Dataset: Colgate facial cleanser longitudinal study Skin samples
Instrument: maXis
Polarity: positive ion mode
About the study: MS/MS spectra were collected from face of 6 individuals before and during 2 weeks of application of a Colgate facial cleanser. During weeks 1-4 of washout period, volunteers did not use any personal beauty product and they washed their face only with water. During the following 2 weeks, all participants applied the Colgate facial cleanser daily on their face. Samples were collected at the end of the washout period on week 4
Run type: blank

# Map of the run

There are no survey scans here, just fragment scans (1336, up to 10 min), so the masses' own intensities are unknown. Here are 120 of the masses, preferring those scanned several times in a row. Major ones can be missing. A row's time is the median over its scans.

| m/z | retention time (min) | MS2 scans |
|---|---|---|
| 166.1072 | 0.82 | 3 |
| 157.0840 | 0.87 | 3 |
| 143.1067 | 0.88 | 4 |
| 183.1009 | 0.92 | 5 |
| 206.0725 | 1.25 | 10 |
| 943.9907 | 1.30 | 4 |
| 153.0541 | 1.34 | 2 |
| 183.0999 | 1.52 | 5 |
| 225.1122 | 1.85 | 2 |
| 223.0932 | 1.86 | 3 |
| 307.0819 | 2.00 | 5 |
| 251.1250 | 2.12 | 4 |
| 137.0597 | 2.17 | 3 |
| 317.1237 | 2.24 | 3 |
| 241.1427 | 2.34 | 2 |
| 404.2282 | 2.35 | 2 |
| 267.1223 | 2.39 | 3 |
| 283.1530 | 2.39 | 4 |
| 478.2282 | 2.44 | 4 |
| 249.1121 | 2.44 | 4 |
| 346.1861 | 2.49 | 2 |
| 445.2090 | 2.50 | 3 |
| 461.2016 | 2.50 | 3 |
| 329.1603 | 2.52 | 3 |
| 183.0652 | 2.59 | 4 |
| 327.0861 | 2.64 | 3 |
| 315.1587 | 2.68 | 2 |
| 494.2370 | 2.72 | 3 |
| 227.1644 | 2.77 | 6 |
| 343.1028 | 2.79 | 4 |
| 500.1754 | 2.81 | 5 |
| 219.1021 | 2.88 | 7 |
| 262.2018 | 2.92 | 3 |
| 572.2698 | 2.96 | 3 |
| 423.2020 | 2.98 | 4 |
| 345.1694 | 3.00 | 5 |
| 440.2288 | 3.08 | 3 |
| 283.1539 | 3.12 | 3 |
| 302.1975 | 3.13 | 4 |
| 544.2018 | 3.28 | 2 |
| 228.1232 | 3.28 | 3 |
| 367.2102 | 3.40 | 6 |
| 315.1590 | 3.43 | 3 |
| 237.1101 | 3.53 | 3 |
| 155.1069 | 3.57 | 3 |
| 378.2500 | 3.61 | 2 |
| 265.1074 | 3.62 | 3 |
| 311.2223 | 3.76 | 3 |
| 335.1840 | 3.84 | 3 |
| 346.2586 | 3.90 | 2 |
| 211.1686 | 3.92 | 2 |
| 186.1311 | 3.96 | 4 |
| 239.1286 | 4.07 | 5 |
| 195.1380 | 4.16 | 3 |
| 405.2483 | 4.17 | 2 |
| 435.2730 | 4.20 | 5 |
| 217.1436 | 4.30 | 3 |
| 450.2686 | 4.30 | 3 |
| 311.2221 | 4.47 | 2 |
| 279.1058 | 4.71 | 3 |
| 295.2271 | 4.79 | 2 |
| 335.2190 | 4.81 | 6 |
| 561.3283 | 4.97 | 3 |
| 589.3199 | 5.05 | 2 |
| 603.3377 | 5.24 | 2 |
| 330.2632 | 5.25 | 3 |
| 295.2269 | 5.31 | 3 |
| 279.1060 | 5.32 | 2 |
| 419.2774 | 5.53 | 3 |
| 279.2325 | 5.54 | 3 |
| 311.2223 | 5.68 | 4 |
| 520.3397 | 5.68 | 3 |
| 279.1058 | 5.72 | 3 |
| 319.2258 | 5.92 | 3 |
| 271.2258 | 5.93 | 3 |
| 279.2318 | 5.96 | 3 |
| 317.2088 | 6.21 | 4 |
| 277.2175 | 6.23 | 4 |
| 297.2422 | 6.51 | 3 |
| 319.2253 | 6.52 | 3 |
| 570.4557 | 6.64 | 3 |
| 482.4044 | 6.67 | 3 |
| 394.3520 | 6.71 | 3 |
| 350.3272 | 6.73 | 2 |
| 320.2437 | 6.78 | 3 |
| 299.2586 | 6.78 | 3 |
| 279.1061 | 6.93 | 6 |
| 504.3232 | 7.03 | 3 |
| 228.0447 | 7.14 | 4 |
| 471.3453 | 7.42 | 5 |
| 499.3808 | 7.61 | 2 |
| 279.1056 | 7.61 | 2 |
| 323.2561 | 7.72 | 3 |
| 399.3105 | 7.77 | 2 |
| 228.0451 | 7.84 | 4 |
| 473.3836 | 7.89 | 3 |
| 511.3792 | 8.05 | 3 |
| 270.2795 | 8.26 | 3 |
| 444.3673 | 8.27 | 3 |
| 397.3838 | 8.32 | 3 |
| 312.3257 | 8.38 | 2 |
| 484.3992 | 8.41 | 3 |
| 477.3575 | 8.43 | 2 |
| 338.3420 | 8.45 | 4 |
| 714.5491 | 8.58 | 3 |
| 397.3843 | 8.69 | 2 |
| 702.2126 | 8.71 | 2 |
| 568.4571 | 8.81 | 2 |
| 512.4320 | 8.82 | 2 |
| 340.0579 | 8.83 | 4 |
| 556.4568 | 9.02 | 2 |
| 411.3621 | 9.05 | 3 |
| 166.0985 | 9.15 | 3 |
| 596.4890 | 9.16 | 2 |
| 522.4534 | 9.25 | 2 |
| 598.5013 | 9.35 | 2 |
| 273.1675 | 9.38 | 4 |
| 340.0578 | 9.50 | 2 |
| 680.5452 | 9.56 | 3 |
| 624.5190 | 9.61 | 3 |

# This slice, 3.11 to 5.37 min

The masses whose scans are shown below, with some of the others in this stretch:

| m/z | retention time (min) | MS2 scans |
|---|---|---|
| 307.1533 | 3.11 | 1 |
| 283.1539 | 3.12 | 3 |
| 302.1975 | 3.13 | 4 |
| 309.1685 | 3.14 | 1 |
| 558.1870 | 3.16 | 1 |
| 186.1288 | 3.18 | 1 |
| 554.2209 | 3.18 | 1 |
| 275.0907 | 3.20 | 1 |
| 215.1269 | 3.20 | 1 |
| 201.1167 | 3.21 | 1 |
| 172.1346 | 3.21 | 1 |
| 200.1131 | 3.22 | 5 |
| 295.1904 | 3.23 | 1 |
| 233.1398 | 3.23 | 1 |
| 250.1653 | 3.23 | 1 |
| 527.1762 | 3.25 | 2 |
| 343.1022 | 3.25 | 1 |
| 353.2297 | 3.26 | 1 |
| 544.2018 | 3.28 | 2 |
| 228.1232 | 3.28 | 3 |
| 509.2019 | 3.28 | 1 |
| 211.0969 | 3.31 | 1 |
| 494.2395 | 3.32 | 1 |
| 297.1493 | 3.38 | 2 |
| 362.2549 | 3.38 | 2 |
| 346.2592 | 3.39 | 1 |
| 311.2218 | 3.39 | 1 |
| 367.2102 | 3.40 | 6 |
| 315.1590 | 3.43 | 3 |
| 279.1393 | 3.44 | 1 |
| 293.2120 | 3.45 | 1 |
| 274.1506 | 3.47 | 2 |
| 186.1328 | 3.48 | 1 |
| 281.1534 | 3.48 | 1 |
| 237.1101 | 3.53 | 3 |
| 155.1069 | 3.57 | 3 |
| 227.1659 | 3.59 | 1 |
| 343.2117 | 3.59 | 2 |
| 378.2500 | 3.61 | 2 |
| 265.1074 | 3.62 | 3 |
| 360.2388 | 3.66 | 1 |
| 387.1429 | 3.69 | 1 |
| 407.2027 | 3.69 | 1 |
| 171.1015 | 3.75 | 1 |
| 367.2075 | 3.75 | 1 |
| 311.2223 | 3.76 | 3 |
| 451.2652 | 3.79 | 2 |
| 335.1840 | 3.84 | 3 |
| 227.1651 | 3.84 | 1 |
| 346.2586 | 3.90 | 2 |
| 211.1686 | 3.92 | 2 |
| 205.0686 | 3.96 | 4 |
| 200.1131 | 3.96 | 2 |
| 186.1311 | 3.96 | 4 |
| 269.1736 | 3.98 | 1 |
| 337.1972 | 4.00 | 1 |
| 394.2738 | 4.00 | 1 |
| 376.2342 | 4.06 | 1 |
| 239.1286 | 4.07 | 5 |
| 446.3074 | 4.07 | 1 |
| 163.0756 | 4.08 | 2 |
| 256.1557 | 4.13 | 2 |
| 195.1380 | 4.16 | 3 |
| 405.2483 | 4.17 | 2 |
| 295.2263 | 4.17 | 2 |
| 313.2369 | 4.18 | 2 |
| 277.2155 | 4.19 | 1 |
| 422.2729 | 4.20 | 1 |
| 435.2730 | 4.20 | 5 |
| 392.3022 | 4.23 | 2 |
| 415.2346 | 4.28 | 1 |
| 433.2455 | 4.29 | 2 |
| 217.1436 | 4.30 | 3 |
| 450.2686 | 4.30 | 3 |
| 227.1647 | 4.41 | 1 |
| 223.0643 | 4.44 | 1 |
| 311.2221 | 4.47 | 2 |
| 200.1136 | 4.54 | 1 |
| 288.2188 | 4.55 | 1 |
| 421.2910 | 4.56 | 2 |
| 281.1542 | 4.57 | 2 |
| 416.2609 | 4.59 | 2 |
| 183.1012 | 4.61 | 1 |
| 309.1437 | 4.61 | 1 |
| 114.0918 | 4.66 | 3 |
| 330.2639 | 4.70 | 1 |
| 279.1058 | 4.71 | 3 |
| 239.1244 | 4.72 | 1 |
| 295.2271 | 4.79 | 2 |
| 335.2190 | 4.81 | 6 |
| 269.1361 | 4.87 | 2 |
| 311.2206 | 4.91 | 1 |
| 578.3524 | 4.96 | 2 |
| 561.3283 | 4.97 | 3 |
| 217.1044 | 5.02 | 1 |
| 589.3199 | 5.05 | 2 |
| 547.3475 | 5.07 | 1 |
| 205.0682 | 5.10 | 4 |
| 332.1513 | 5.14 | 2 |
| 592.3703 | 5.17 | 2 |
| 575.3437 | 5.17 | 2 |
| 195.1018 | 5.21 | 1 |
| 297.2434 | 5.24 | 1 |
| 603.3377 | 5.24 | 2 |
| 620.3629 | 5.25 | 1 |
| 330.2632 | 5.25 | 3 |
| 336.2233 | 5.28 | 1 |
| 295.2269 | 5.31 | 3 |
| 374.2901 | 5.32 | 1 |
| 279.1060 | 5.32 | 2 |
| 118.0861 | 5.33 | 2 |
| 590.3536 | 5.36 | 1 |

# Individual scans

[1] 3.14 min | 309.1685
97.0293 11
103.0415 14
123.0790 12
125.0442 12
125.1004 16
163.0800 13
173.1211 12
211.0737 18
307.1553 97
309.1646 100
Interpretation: Ion formula probably C15H26NaO5+. This scan alone may not settle the call.

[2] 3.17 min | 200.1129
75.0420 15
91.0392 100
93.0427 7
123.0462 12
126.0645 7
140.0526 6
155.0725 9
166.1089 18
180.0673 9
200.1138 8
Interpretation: C6H18NO6+; most likely C6H14O6 as [M+NH4]+. No structure assigned. This scan alone may not settle the call. Estimated probability 0.91.
Assigned peaks: 200.1138 C6H18NO6+ precursor; 91.0392 C3H7O3+

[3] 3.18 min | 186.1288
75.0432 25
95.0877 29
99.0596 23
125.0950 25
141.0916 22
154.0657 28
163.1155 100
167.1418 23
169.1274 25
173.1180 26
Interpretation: No formula scored well. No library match.

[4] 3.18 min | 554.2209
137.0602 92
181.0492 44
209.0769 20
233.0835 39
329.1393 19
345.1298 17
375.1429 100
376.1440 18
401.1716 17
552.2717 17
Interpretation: Ion formula probably C26H36NO12+. Estimated probability 0.84.
Assigned peaks: 375.1429 C20H23O7+; 329.1393 C19H21O5+; 181.0492 C9H9O4+; 137.0602 C8H9O2+

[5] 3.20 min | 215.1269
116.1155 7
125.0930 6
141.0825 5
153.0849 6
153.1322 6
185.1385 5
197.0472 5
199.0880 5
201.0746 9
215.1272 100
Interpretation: Ion formula probably C11H19O4+. This scan alone may not settle the call.

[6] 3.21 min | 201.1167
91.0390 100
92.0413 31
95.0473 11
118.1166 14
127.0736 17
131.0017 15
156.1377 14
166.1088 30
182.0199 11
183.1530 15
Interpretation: Ion formula probably C6H18NO6+. The selected precursor is its M+1 isotope peak.

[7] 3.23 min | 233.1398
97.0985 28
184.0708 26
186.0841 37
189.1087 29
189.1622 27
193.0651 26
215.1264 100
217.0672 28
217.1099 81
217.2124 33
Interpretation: The ion is C11H21O5+. This scan alone may not settle the call.

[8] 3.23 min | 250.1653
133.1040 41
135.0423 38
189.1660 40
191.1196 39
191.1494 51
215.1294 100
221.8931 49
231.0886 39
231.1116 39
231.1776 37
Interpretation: Losses from the precursor: H2O + NH3 to 215.1294. No formula scored well. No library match.

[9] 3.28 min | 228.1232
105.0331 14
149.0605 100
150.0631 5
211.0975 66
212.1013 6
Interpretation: [M+NH4]+ of C11H14O4, probably 2-(2-Hydroxyethoxy)ethyl benzoate, O=C(OCCOCCO)c1ccccc1. Estimated probability 0.80. Class: Benzene and substituted derivatives.
Assigned peaks: 211.0975 C11H15O4+ loss of NH3; 149.0605 C9H9O2+ (piece *CCOC(=O)c1ccccc1); 105.0331 C7H5O+ benzoyl
Possible structures for C11H14O4 [M+NH4]+ (probability): 80% 2-(2-Hydroxyethoxy)ethyl benzoate, O=C(OCCOCCO)c1ccccc1; 20% other

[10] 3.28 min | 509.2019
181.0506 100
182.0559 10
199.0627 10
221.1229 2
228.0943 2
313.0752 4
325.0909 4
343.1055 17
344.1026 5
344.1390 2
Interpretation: C25H33O11+; most likely C25H32O11 as [M+H]+. No structure assigned. Estimated probability 0.94. Class: Tannins.
Assigned peaks: 325.0909 C15H17O8+; 181.0506 C9H9O4+

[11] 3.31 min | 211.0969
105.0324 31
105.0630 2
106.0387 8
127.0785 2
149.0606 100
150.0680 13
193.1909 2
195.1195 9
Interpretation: Elutes with scan 9, and together they fit one molecule, C11H14O4, as [M+NH4]+ there and [M+H]+ here. [M+H]+ of C11H14O4, probably 2-(2-Hydroxyethoxy)ethyl benzoate, O=C(OCCOCCO)c1ccccc1. Estimated probability 0.74. Class: Benzene and substituted derivatives.
Assigned peaks: 149.0606 C9H9O2+ (piece *CCOC(=O)c1ccccc1); 105.0324 C7H5O+ benzoyl
Possible structures for C11H14O4 [M+H]+ (probability): 74% 2-(2-Hydroxyethoxy)ethyl benzoate, O=C(OCCOCCO)c1ccccc1; 26% other

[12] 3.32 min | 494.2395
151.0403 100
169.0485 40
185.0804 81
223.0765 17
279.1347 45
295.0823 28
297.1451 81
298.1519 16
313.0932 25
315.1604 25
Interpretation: Ion formula probably C25H36NO9+. This scan alone may not settle the call. Estimated probability 0.86.
Assigned peaks: 315.1604 C19H23O4+; 313.0932 C14H17O8+; 295.0823 C14H15O7+; 223.0765 C15H11O2+; 185.0804 C9H13O4+; 169.0485 C8H9O4+

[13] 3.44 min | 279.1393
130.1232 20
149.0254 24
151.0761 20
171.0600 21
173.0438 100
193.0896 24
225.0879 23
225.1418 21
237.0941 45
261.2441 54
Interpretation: Losses from the precursor: C3H6 to 237.0941. By mass alone: 130.1232 C7H16NO+. No formula scored well. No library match.

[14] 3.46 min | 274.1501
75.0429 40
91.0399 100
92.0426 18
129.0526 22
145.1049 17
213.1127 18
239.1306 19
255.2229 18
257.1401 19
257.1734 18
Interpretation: By mass alone: 75.0429 C3H7O2+. No formula scored well. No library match.

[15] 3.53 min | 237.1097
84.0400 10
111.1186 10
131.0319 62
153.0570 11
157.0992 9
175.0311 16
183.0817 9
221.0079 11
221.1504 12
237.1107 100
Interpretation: No formula scored well. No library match.

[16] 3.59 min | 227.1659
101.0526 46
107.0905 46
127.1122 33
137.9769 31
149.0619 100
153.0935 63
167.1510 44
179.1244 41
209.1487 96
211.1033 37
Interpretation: Ion formula probably C13H23O3+. This scan alone may not settle the call. Some main peaks are unassigned, so the spectrum may be mixed.

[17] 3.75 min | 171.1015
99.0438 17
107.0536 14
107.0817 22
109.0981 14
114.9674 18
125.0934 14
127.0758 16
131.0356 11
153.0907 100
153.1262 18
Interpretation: C9H15O3+; most likely C9H14O3 as [M+H]+. No structure assigned. Estimated probability 0.93.
Assigned peaks: 153.0907 C9H13O2+ loss of H2O; 127.0758 C7H11O2+ loss of C2H4O; 99.0438 C5H7O2+ loss of C4H8O

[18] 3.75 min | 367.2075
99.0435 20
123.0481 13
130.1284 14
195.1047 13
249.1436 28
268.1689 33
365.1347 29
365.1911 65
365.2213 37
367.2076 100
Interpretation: Ion formula probably C18H32NaO6+. This scan alone may not settle the call.

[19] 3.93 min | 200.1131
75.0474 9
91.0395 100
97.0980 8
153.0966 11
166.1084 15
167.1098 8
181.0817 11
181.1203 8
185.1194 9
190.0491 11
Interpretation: C6H18NO6+; most likely C6H14O6 as [M+NH4]+. No structure assigned. This scan alone may not settle the call. Estimated probability 0.77.
Assigned peaks: 91.0395 C3H7O3+

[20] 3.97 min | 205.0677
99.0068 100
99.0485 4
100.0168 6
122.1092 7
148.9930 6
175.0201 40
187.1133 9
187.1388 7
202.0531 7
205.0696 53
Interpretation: Ion formula probably C6H14NaO6+. Estimated probability 0.58.
Assigned peaks: 205.0696 C6H14NaO6+ precursor; 175.0201 C4H8NaO6+ loss of C2H6; 99.0068 C4H3O3+

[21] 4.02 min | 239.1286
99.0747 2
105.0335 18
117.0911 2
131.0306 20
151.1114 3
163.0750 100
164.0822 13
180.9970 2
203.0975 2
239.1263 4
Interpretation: C13H19O4+; most likely C13H18O4 as [M+H]+. No structure assigned. Estimated probability 0.96. Class: Benzene and substituted derivatives.
Assigned peaks: 239.1263 C13H19O4+ precursor; 163.0750 C10H11O2+ loss of C3H8O2; 105.0335 C7H5O+

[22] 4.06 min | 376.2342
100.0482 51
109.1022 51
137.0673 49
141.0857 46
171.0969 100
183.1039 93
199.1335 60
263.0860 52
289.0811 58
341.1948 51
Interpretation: By mass alone: 109.1022 C8H13+. No formula scored well. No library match.

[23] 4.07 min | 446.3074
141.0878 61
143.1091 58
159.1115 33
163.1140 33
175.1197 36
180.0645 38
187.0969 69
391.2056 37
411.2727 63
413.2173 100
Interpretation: Losses from the precursor: H2O + NH3 to 411.2727. No formula scored well. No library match.

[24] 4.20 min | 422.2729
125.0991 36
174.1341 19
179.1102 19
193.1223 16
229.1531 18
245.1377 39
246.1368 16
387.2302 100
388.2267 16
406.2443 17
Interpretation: Ion formula probably C20H40NO8+. This ion alone may not settle the call. Some main peaks are unassigned, so the spectrum may be mixed.

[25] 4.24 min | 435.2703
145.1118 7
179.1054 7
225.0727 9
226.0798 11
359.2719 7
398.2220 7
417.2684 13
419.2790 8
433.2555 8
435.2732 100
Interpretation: Ion formula probably C25H39O6+. This scan alone may not settle the call.

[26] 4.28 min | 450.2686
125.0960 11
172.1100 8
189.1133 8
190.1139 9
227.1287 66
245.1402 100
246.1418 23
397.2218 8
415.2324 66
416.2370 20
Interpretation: The ion is C21H40NO9+. Estimated probability 0.99. Class: Glycerolipids.
Assigned peaks: 415.2324 C21H35O8+ loss of H2O + NH3; 397.2218 C21H33O7+ loss of 2 H2O + NH3; 227.1287 C12H19O4+; 189.1133 C9H17O4+; 125.0960 C8H13O+

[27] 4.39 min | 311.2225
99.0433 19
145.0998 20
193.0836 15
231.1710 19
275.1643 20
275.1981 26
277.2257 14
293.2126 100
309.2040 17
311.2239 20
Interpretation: Ion formula probably C18H31O4+.

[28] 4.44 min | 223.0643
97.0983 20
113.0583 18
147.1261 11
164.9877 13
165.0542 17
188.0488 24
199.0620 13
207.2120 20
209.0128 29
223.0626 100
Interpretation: Reads as siloxane background ion. This scan alone may not settle the call. Estimated probability 0.93.

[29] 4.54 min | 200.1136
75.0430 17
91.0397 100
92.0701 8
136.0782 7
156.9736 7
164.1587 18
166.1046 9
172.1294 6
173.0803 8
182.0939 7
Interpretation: Ion formula probably C6H18NO6+. This scan alone may not settle the call. Estimated probability 0.61.
Assigned peaks: 91.0397 C3H7O3+; 75.0430 C3H7O2+

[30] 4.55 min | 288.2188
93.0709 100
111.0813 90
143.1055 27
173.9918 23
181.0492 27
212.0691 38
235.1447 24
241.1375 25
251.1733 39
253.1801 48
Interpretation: Ion formula probably C15H30NO4+. This scan alone may not settle the call.

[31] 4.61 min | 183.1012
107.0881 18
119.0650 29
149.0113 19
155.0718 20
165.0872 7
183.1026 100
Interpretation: Ion formula probably C10H15O3+.

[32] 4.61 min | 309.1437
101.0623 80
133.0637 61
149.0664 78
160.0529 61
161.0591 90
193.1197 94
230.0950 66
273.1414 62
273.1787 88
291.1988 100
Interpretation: No formula scored well. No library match.

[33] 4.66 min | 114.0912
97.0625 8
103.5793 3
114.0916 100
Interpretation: Ion formula probably C6H12NO+. Possibly formed in the source.

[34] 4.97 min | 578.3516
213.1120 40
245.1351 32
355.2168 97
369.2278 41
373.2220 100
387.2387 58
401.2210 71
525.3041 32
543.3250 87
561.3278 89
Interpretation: Losses from the precursor: NH3 to 561.3278. No formula scored well. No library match.

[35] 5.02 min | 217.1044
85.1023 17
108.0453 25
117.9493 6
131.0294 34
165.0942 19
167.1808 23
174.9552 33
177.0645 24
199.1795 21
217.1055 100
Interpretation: By mass alone: 85.1023 C6H13+. No formula scored well. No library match.

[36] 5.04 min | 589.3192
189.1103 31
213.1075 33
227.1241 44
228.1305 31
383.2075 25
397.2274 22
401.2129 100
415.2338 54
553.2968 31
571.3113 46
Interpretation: The ion is C29H49O12+. This scan alone may not settle the call. Some main peaks are unassigned, so the spectrum may be mixed.

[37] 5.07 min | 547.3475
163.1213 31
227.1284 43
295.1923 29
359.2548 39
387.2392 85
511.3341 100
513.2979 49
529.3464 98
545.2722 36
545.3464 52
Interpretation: Ion formula probably C28H51O10+. This scan alone may not settle the call. Some main peaks are unassigned, so the spectrum may be mixed.

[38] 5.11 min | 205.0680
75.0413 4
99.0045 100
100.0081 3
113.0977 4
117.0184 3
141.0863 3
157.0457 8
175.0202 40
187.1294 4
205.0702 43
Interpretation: Ranked ion formulas (unconfirmed): C6H14NaO6+, score 0.18. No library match.

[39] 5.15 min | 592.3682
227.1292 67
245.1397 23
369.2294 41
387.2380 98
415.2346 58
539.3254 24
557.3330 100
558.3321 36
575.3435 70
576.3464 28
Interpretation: The ion is C29H54NO11+. Estimated probability 0.96.
Assigned peaks: 575.3435 C29H51O11+ loss of NH3; 557.3330 C29H49O10+ loss of H2O + NH3; 415.2346 C21H35O8+; 387.2380 C20H35O7+; 369.2294 C20H33O6+; 245.1397 C12H21O5+; 227.1292 C12H19O4+

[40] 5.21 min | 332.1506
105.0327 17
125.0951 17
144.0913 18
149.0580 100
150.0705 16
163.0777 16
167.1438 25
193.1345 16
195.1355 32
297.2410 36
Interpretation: Ion formula probably C18H22NO5+. This scan alone may not settle the call. Some main peaks are unassigned, so the spectrum may be mixed.

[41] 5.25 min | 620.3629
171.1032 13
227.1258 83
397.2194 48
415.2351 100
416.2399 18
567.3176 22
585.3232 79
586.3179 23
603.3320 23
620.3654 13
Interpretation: The ion is C30H54NO12+. Estimated probability 0.97.
Assigned peaks: 620.3654 C30H54NO12+ precursor; 603.3320 C30H51O12+ loss of NH3; 586.3179 C29H48NO11+; 585.3232 C30H49O11+ loss of H2O + NH3; 567.3176 C30H47O10+ loss of 2 H2O + NH3; 415.2351 C21H35O8+; 397.2194 C21H33O7+; 227.1258 C12H19O4+

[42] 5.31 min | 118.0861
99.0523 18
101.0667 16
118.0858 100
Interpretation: Ion formula probably C5H12NO2+. This scan alone may not settle the call.

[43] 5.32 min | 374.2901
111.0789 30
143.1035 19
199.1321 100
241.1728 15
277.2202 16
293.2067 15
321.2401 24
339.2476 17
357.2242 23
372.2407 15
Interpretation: Ion formula probably C20H40NO5+. Some main peaks are unassigned, so the spectrum may be mixed.

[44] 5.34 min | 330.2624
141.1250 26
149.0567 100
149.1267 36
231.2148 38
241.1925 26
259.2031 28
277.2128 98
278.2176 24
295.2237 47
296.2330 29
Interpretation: C18H36NO4+; most likely C18H32O4 as [M+NH4]+. No structure assigned. Some main peaks are unassigned, so the spectrum may be mixed.

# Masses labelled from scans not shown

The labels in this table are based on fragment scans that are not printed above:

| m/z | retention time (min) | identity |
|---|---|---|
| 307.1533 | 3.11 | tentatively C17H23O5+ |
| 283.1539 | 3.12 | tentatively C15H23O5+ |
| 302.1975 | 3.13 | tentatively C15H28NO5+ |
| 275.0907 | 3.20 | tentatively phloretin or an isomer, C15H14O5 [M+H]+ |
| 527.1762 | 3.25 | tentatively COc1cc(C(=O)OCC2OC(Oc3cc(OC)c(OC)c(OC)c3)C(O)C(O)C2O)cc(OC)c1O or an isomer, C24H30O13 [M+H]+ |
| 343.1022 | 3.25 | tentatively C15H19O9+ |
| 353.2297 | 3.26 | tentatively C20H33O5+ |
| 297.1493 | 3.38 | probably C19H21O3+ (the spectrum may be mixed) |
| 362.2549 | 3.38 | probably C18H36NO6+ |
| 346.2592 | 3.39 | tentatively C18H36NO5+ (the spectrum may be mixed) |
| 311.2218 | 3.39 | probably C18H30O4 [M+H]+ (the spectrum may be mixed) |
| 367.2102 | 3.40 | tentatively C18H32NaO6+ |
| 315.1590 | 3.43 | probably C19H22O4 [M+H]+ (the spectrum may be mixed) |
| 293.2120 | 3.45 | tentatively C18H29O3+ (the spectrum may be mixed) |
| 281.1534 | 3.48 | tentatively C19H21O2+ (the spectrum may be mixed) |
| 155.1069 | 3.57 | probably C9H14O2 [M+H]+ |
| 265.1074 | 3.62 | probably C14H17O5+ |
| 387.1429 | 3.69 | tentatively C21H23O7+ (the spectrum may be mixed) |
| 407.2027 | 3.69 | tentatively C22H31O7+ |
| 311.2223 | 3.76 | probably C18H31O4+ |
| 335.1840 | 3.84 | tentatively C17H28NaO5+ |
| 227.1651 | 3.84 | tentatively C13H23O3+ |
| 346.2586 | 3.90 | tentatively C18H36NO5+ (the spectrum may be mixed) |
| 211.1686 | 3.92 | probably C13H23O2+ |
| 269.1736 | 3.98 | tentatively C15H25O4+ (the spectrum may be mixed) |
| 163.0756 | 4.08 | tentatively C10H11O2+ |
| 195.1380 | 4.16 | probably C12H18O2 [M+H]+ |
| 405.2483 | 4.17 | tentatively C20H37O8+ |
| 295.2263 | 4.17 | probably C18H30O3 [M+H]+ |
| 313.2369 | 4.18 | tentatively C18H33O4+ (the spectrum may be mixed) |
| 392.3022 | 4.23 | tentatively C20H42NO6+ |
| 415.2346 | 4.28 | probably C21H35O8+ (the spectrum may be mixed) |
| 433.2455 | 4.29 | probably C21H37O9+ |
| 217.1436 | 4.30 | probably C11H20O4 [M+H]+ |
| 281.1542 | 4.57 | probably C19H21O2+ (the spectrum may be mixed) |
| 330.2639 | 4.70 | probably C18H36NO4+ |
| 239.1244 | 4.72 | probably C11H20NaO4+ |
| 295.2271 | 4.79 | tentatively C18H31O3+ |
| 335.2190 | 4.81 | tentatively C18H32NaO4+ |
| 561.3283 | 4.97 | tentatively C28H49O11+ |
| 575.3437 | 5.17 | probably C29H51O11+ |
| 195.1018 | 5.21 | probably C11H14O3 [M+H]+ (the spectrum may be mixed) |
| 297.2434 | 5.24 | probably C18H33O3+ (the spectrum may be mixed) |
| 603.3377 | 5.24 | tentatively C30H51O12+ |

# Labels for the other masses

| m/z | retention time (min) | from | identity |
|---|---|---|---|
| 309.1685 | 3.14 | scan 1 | tentatively C15H26NaO5+ |
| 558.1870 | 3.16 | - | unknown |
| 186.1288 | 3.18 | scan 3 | unknown |
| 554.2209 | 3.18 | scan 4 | tentatively C26H36NO12+ |
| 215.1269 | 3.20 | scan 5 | tentatively C11H19O4+ |
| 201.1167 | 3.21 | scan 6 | perhaps an isotope peak of C6H18NO6+ |
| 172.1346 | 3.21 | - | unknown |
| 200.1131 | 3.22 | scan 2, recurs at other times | probably C6H14O6 [M+NH4]+ (perhaps background, or a peak's tail) |
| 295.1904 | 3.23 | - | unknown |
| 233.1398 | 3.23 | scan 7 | probably C11H21O5+ |
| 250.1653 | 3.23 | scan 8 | unknown |
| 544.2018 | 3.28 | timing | probably [M+NH4]+ of the molecule that gives 527.1762 (C24H30O13) |
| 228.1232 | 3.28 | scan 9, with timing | probably [M+NH4]+ of the molecule that gives 211.0969 (likely 2-(2-Hydroxyethoxy)ethyl benzoate), usually a lab contaminant |
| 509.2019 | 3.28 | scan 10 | probably C25H32O11 [M+H]+ |
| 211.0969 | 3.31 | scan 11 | likely 2-(2-Hydroxyethoxy)ethyl benzoate, C11H14O4 [M+H]+, usually a lab contaminant |
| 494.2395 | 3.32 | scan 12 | tentatively C25H36NO9+ |
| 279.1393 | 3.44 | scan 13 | unknown |
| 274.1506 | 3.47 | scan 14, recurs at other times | unknown (perhaps background, or a peak's tail) |
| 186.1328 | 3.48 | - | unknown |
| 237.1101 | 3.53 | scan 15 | unknown |
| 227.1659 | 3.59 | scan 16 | tentatively C13H23O3+ (the spectrum may be mixed) |
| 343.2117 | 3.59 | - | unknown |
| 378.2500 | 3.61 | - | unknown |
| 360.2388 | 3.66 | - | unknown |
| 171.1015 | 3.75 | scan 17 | probably C9H14O3 [M+H]+ |
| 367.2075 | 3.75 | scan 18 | tentatively C18H32NaO6+ |
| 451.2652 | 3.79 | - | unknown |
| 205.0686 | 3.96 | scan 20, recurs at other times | tentatively C6H14NaO6+ (perhaps background, or a peak's tail) |
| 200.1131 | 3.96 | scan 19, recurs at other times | probably C6H14O6 [M+NH4]+ (perhaps background, or a peak's tail) |
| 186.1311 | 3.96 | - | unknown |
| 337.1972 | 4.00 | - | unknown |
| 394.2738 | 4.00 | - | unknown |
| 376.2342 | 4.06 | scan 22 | unknown |
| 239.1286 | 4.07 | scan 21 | probably C13H18O4 [M+H]+ |
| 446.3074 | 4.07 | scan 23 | unknown |
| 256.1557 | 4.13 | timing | probably [M+NH4]+ of the molecule that gives 239.1286 (C13H18O4) |
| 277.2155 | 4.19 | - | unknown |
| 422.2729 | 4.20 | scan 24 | tentatively C20H40NO8+ (the spectrum may be mixed) |
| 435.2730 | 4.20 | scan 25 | tentatively C25H39O6+ |
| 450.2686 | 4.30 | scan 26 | C21H40NO9+ |
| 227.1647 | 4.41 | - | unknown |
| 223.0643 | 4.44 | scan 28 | probably a siloxane background ion |
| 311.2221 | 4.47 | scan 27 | tentatively C18H31O4+ |
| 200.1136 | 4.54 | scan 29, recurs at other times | tentatively C6H18NO6+ (perhaps background, or a peak's tail) |
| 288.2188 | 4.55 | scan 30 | tentatively C15H30NO4+ |
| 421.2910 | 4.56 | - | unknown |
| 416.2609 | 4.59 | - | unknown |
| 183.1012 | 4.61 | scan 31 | tentatively C10H15O3+ |
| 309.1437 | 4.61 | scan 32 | unknown |
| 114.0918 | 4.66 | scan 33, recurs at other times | tentatively C6H12NO+ (perhaps background, or a peak's tail) |
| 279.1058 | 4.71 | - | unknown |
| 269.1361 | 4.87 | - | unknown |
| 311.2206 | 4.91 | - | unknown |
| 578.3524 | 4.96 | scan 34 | unknown |
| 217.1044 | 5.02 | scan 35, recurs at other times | unknown (perhaps background, or a peak's tail) |
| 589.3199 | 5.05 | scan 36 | probably C29H49O12+ (the spectrum may be mixed) |
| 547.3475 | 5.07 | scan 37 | tentatively C28H51O10+ (the spectrum may be mixed) |
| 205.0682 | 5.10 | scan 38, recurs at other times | unknown (perhaps background, or a peak's tail) |
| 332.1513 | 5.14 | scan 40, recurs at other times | tentatively C18H22NO5+ (the spectrum may be mixed) (perhaps background, or a peak's tail) |
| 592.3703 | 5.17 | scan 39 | C29H54NO11+ |
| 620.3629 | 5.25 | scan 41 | C30H54NO12+ |
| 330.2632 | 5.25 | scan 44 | probably C18H32O4 [M+NH4]+ (the spectrum may be mixed) |
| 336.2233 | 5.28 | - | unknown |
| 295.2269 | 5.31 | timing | probably [M+H-H2O]+ of the molecule that gives 330.2632 (C18H32O4) |
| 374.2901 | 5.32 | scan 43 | tentatively C20H40NO5+ (the spectrum may be mixed) |
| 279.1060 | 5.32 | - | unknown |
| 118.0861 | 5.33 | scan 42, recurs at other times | tentatively C5H12NO2+ (perhaps background, or a peak's tail) |
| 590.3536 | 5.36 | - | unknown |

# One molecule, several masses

- At 3.25 min, 2 masses probably come from one molecule, tentatively COc1cc(C(=O)OCC2OC(Oc3cc(OC)c(OC)c(OC)c3)C(O)C(O)C2O)cc(OC)c1O or an isomer (C24H30O13): 527.1762 [M+H]+ and 544.2018 [M+NH4]+.
- At 3.31 min, 2 masses probably come from one molecule, likely 2-(2-Hydroxyethoxy)ethyl benzoate (C11H14O4), usually a lab contaminant: 211.0969 [M+H]+ and 228.1232 [M+NH4]+.
- At 4.07 min, 2 masses probably come from one molecule, C13H18O4: 239.1286 [M+H]+ and 256.1557 [M+NH4]+.
- At 5.25 min, 2 masses probably come from one molecule, C18H32O4: 330.2632 [M+NH4]+ and 295.2269 [M+H-H2O]+.